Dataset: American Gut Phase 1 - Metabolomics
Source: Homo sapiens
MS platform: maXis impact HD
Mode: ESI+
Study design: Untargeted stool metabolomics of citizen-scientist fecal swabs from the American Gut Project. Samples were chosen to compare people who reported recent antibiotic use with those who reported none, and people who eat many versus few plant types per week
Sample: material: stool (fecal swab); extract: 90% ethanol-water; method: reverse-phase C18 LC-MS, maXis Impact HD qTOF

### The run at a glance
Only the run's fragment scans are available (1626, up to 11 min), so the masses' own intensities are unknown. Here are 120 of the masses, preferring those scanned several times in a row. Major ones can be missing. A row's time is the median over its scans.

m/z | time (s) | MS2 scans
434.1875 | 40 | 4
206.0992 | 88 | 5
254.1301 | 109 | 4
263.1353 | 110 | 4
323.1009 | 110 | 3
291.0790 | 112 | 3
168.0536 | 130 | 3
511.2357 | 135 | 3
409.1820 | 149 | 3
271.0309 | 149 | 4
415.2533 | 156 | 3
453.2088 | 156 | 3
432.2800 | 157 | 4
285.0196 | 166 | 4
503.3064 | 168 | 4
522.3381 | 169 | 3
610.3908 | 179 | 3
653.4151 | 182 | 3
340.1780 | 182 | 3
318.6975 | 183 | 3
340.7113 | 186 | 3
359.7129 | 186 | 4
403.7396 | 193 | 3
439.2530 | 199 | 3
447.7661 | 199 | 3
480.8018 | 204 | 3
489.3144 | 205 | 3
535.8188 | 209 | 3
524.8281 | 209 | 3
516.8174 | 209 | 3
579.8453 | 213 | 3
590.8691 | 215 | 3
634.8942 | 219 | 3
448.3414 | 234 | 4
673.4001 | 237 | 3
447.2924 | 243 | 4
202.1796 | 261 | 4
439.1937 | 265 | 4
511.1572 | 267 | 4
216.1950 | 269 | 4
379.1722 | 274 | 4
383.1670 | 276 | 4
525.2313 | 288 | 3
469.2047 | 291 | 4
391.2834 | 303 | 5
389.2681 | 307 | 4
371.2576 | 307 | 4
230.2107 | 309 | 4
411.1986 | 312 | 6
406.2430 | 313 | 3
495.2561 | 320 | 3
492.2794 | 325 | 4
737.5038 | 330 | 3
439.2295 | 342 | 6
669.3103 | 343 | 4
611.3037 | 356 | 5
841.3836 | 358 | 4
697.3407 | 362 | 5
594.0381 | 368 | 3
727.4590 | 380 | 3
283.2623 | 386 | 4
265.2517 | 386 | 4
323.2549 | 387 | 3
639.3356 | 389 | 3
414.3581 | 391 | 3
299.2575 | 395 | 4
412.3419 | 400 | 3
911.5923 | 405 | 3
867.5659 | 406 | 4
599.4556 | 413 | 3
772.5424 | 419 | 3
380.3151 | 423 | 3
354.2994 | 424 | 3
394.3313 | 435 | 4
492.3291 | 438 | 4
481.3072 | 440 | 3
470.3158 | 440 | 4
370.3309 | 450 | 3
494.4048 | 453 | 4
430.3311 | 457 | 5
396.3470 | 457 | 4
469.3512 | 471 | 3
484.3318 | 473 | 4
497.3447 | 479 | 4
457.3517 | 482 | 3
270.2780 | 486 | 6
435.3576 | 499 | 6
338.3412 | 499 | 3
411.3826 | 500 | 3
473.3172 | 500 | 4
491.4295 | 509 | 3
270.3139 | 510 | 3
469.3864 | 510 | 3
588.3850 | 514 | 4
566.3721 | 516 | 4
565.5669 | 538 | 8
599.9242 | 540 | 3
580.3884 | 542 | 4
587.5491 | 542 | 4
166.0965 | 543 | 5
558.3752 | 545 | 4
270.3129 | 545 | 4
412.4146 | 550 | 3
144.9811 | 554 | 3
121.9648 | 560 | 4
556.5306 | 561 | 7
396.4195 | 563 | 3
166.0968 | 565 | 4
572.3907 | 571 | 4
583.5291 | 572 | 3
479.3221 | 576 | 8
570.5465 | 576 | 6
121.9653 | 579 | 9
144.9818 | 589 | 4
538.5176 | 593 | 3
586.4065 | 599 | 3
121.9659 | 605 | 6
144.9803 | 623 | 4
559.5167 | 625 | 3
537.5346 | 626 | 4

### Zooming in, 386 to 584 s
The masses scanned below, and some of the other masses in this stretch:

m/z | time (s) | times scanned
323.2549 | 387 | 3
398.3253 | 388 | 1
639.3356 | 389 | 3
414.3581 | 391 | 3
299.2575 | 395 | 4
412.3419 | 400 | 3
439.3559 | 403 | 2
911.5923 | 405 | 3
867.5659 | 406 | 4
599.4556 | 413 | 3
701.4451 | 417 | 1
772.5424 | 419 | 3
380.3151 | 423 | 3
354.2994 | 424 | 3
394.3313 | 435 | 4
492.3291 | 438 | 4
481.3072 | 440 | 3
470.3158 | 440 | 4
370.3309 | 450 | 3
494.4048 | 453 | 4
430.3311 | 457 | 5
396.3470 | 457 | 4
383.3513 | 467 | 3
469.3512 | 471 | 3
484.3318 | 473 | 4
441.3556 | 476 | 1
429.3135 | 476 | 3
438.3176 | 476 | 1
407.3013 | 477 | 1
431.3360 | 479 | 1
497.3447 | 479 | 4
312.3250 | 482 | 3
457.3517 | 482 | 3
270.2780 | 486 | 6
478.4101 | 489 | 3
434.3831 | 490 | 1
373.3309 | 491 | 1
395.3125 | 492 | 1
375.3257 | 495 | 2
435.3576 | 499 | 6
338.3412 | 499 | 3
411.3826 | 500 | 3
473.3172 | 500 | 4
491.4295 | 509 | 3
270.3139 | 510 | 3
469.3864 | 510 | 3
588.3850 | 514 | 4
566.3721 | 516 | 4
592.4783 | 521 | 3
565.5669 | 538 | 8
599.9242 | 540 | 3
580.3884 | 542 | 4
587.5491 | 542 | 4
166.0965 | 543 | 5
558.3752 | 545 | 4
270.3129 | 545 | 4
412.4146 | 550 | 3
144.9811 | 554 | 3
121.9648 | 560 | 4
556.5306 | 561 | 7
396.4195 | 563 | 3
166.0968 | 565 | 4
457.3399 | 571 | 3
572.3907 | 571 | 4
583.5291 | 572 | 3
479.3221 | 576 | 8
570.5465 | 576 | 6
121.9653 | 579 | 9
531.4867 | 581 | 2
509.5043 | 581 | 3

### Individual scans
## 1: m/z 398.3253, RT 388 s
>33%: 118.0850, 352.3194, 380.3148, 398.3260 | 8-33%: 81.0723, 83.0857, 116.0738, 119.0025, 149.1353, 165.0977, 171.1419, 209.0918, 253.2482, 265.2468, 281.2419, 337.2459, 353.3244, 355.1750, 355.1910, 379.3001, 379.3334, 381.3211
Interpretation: The ion is C23H44NO4+.

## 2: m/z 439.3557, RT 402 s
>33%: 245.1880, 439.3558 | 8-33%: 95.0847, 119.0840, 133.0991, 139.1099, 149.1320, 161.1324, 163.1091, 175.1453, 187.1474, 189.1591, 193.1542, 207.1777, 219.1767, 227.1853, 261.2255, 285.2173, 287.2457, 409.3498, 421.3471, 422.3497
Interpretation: The ion is C30H47O2+. This scan alone may not settle the call.

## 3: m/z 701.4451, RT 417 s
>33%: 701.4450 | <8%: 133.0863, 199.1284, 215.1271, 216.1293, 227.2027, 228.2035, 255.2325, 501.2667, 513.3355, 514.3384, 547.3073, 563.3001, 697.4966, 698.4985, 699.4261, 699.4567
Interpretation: Ion formula probably C35H66NaO12+. Another ion of the same compound would help confirm this.

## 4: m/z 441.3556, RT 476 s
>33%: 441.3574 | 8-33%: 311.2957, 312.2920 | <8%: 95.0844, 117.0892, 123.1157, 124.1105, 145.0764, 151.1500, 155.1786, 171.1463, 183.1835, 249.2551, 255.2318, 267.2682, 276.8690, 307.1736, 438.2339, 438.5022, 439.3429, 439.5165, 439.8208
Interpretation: Ion formula probably C26H49O5+. This scan alone may not settle the call.

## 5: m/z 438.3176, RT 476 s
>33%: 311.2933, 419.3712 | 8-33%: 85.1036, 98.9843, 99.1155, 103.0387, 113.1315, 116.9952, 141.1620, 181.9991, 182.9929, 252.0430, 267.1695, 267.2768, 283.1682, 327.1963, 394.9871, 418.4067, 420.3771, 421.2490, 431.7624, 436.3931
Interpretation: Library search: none. Formula: undetermined. Low-mass fragments fit 141.1620 C10H21+, 113.1315 C8H17+, 103.0387 C4H7O3+, 99.1155 C7H15+.

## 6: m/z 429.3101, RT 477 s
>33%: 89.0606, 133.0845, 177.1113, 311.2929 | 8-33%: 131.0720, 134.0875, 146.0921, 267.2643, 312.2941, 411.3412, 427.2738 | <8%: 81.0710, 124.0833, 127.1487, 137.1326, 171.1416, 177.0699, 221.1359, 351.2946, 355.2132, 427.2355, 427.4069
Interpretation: Ion formula probably C26H41N2O3+. This scan alone may not settle the call.

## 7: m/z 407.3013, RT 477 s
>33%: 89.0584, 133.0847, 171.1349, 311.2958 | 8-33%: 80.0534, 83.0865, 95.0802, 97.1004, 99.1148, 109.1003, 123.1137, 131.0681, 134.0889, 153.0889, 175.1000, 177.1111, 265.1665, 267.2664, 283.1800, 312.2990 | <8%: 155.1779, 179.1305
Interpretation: Ion formula probably C21H43O7+. This scan alone may not settle the call.

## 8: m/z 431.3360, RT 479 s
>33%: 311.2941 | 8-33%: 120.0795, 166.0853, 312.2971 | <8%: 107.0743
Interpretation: [M+H]+ of C24H46O6; a weak lead is 2-[2-(2-octadecanoyloxyethoxy)ethoxy]acetic acid, CCCCCCCCCCCCCCCCCC(=O)OCCOCCOCC(=O)O or something close to it.
Peaks:
  311.2941 C20H39O2+

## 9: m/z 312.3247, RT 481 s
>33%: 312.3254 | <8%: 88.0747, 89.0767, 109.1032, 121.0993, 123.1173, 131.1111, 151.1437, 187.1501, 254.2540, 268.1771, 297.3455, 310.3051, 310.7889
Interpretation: The ion is C20H42NO+. This scan alone may not settle the call.

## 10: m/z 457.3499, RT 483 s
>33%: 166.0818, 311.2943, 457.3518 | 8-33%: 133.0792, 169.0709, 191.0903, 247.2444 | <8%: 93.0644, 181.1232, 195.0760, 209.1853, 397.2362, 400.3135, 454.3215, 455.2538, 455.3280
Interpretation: Ion formula probably C26H49O6+. This scan alone may not settle the call.
Peaks:
  457.3518 precursor
  311.2943 C20H39O2+
  191.0903 C8H15O5+

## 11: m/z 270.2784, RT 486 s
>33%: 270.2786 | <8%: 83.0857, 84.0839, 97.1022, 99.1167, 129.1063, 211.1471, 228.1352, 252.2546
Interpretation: Ion formula probably C17H36NO+.

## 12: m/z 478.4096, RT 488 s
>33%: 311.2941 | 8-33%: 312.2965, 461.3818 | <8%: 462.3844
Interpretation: The ion is C26H56NO6+. Some main peaks are unassigned, so the spectrum may be mixed.

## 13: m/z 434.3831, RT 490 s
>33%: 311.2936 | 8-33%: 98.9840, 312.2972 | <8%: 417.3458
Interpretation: The ion is C24H52NO5+. Some main peaks are unassigned, so the spectrum may be mixed.

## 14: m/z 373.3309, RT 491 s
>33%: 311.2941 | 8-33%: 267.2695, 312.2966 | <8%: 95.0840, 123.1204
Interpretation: Likely formula C22H44O4 ([M+H]+, ion C22H45O4+). This scan alone may not settle the call.
Peaks:
  311.2941 C20H39O2+ (C2H6O2 lost)
Possible structures for C22H44O4 [M+H]+ (probability):
  30% 2-(2-hydroxyethoxy)ethyl octadecanoate, CCCCCCCCCCCCCCCCCC(=O)OCCOCCO
  17% 2-(2-hydroxyethoxy)ethyl 16-methylheptadecanoate, CC(C)CCCCCCCCCCCCCCC(=O)OCCOCCO
  3% 2-(2-hydroxyethoxy)ethyl 2-octyldecanoate, CCCCCCCCC(CCCCCCCC)C(=O)OCCOCCO
  50% not listed

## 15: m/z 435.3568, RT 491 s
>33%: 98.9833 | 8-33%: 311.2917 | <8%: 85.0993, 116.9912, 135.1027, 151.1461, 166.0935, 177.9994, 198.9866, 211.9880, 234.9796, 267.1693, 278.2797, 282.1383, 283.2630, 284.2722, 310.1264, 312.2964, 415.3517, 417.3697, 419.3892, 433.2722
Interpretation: Likely formula C24H51O4P ([M+H]+, ion C24H52O4P+). This scan alone may not settle the call.
Peaks:
  267.1693 C12H28O4P+
  98.9833 H4O4P+

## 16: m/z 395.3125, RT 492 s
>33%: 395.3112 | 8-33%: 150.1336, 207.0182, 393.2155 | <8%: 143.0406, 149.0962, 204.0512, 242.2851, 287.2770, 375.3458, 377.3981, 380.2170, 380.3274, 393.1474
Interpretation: Comes out with scan 14, and the two masses fit one molecule, C22H44O4, as [M+H]+ there and [M+Na]+ here. The ion is then C22H44NaO4+.

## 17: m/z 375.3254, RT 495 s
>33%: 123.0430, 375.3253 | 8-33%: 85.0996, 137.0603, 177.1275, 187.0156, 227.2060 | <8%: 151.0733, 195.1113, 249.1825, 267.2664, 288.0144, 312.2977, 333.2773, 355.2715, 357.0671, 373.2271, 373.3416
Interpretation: Ion formula probably C25H43O2+.
Peaks:
  375.3253 precursor
  333.2773 C22H37O2+ (C3H6 lost)
  267.2664 C18H35O+
  249.1825 C16H25O2+
  177.1275 C12H17O+
  123.0430 C7H7O2+
Possible structures for C25H42O2 [M+H]+ (probability):
  6% 16-methylheptadecyl benzoate, CC(C)CCCCCCCCCCCCCCCOC(=O)c1ccccc1
  5% 2-(4,8,12-trimethyltridecyl)-3,4-dihydro-2H-chromen-6-ol, CC(C)CCCC(C)CCCC(C)CCCC1CCc2cc(O)ccc2O1
  4% CCC=CCCCCCCCCCCCCCCCc1ccc(O)c(O)c1 (in silico)
  85% not listed

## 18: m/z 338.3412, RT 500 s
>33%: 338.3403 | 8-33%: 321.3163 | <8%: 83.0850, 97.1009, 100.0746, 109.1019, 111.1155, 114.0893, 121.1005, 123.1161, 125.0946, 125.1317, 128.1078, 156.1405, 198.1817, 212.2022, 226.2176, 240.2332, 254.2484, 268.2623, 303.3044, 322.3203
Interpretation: The ion is C22H44NO+.

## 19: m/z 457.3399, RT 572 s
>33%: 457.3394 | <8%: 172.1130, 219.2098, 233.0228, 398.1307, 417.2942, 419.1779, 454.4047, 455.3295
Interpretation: Ion formula probably C28H45N2O3+. This scan alone may not settle the call.

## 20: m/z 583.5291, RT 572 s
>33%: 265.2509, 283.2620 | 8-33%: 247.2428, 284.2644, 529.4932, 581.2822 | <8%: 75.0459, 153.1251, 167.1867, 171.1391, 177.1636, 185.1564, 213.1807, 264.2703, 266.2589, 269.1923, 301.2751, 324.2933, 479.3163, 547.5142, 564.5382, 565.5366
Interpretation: Likely formula C36H70O5 ([M+H]+, ion C36H71O5+). This scan alone may not settle the call.
Peaks:
  529.4932 C36H65O2+ (3 H2O lost)
  283.2620 C18H35O2+
  265.2509 C18H33O+
  177.1636 C13H21+
Possible structures for C36H70O5 [M+H]+ (probability):
  13% 12-(12-hydroxyoctadecanoyloxy)octadecanoic acid, CCCCCCC(O)CCCCCCCCCCC(=O)OC(CCCCCC)CCCCCCCCCCC(=O)O
  5% 12-(7-hydroxyoctadecanoyloxy)octadecanoic acid, CCCCCCCCCCCC(O)CCCCCC(=O)OC(CCCCCC)CCCCCCCCCCC(=O)O
  5% 2-(2-hexadecanoyloxyethoxy)ethyl hexadecanoate, CCCCCCCCCCCCCCCC(=O)OCCOCCOC(=O)CCCCCCCCCCCCCCC
  77% not listed

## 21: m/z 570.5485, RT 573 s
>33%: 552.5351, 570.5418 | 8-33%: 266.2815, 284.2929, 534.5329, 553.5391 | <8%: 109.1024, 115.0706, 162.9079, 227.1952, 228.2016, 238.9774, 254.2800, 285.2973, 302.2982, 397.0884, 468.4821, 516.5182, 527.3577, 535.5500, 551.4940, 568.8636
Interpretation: Tentatively the lipid Cer 35:0;O3 (C35H71NO4, [M+H]+). This scan alone may not settle the call.
Peaks:
  570.5418 precursor
  552.5351 C35H70NO3+ (H2O lost)
  284.2929 C18H38NO+
  266.2815 C18H36N+

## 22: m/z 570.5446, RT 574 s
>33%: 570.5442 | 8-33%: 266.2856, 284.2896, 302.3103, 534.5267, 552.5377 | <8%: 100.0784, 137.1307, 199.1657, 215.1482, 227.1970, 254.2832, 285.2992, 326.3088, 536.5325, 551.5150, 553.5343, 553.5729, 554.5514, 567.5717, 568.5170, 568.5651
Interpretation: The ion is C35H72NO4+.

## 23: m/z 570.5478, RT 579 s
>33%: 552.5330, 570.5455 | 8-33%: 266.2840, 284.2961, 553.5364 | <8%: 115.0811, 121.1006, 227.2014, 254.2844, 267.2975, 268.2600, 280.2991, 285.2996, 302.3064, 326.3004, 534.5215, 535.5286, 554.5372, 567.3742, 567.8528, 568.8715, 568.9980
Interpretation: Likely formula C35H71NO4 ([M+H]+, ion C35H72NO4+). This scan alone may not settle the call.
Peaks:
  570.5455 precursor
  552.5330 C35H70NO3+ (H2O lost)
  534.5215 C35H68NO2+ (2 H2O lost)
  280.2991 C19H38N+
  266.2840 C18H36N+
  254.2844 C17H36N+
  121.1006 C9H13+

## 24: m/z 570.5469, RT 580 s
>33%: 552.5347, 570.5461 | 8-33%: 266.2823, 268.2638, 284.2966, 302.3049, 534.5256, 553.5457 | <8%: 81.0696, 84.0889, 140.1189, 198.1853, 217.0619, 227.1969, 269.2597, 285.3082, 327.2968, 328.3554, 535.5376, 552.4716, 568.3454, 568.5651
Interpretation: Likely formula C35H71NO4 ([M+H]+, ion C35H72NO4+).
Peaks:
  570.5461 precursor
  552.5347 C35H70NO3+ (H2O lost)
  328.3554 C21H46NO+
  302.3049 C18H40NO2+
  268.2638 C17H34NO+
  266.2823 C18H36N+
  198.1853 C12H24NO+
  81.0696 C6H9+

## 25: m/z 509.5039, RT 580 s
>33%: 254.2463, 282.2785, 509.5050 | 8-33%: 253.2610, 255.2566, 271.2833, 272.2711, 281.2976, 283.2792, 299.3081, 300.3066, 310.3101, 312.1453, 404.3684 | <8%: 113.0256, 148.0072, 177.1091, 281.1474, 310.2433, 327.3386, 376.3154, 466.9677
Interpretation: Ion formula probably C32H65N2O2+. This scan alone may not settle the call.
Peaks:
  509.5050 precursor
  310.3101 C20H40NO+
  282.2785 C18H36NO+
  254.2463 C16H32NO+
  253.2610 C16H33N2+
Possible structures for C32H64N2O2 [M+H]+ (probability):
  11% N-[2-(tetradecanoylamino)ethyl]hexadecanamide, CCCCCCCCCCCCCCCC(=O)NCCNC(=O)CCCCCCCCCCCCC
  3% N-[4-(tetradecanoylamino)butyl]tetradecanamide, CCCCCCCCCCCCCC(=O)NCCCCNC(=O)CCCCCCCCCCCCC
  86% not listed

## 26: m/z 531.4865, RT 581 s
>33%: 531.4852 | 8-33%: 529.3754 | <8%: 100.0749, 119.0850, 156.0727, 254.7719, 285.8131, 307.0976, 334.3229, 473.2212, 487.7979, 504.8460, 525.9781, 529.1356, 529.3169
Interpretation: The ion is C32H64N2NaO2+. Another ion of the same compound would help confirm this.

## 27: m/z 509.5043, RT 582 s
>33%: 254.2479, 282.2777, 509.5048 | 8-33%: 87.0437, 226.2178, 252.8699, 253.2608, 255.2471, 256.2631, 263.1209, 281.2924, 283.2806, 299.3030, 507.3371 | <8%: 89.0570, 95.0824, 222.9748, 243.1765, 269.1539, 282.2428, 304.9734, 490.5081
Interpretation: Ion formula probably C32H65N2O2+.
Peaks:
  509.5048 precursor
  299.3030 C18H39N2O+
  282.2777 C18H36NO+
  282.2428 C17H32NO2+
  281.2924 C18H37N2+
  256.2631 C16H34NO+
  254.2479 C16H32NO+
  87.0437 C4H7O2+

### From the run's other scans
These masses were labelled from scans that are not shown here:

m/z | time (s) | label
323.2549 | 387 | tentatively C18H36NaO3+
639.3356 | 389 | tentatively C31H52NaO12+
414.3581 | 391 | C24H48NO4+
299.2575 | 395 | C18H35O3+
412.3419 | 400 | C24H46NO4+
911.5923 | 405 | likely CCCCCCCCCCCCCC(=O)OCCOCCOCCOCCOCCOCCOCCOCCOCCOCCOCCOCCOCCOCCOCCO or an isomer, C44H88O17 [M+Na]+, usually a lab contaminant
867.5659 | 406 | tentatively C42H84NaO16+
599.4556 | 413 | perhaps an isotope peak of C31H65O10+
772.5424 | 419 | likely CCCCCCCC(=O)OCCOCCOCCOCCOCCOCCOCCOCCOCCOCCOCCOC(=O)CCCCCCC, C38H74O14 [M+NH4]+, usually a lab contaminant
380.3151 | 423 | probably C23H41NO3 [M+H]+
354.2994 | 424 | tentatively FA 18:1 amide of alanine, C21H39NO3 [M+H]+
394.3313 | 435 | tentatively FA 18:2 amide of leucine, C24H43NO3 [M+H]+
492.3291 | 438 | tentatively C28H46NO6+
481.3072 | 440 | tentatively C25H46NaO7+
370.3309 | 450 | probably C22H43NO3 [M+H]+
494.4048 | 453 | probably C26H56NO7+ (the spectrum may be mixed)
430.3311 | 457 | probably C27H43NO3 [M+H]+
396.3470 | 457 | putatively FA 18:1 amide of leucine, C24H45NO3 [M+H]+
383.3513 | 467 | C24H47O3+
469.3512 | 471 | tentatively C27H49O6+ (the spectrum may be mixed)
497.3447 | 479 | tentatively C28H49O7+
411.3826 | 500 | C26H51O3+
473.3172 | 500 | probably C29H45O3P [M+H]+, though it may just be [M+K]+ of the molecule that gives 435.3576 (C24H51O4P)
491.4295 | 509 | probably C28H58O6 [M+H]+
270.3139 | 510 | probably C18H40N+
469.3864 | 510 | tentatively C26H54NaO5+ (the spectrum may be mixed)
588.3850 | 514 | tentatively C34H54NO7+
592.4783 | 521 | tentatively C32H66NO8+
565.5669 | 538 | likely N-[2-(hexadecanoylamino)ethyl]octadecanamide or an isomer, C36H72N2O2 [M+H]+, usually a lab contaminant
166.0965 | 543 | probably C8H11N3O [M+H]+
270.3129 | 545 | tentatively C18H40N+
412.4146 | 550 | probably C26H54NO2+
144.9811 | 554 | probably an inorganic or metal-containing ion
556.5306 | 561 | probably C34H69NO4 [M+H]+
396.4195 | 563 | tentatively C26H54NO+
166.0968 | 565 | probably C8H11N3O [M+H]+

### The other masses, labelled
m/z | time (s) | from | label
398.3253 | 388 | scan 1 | probably C23H44NO4+
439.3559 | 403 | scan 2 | probably C30H47O2+
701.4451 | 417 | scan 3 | tentatively C35H66NaO12+
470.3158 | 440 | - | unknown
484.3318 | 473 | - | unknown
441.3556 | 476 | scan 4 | tentatively C26H49O5+
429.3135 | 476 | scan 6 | tentatively C26H41N2O3+
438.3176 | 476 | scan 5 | unknown
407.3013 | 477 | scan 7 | tentatively C21H43O7+, in a PEG-type series, so probably a contaminant
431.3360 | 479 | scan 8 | tentatively 2-[2-(2-octadecanoyloxyethoxy)ethoxy]acetic acid or an isomer, C24H46O6 [M+H]+, usually a lab contaminant
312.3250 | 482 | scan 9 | probably C20H42NO+
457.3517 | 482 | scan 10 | tentatively C26H49O6+
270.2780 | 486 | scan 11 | tentatively C17H36NO+
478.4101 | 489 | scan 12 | probably C26H56NO6+ (the spectrum may be mixed)
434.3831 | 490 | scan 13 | probably C24H52NO5+ (the spectrum may be mixed)
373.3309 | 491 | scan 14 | probably C22H44O4 [M+H]+
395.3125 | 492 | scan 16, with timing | probably [M+Na]+ of the molecule that gives 373.3309 (C22H44O4)
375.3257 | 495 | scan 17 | tentatively C25H43O2+
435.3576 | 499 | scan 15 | probably C24H51O4P [M+H]+
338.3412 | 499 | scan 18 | probably C22H44NO+
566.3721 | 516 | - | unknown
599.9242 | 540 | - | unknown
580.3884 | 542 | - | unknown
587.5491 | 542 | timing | probably [M+Na]+ of the molecule that gives 565.5669 (likely N-[2-(hexadecanoylamino)ethyl]octadecanamide or an isomer), usually a lab contaminant
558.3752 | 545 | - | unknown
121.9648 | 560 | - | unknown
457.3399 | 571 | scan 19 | tentatively C28H45N2O3+
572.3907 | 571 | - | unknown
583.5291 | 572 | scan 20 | probably C36H70O5 [M+H]+
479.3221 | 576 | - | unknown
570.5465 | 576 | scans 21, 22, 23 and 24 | tentatively Cer 35:0;O3, C35H71NO4 [M+H]+
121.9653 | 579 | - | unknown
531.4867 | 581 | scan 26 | probably C32H64N2NaO2+
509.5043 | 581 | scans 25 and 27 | tentatively C32H65N2O2+

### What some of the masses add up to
- At 491 s, 2 masses probably come from one molecule, C22H44O4: 373.3309 [M+H]+ and 395.3125 [M+Na]+.
- At 538 s, 2 masses probably come from one molecule, likely N-[2-(hexadecanoylamino)ethyl]octadecanamide or an isomer (C36H72N2O2), usually a lab contaminant: 565.5669 [M+H]+ and 587.5491 [M+Na]+.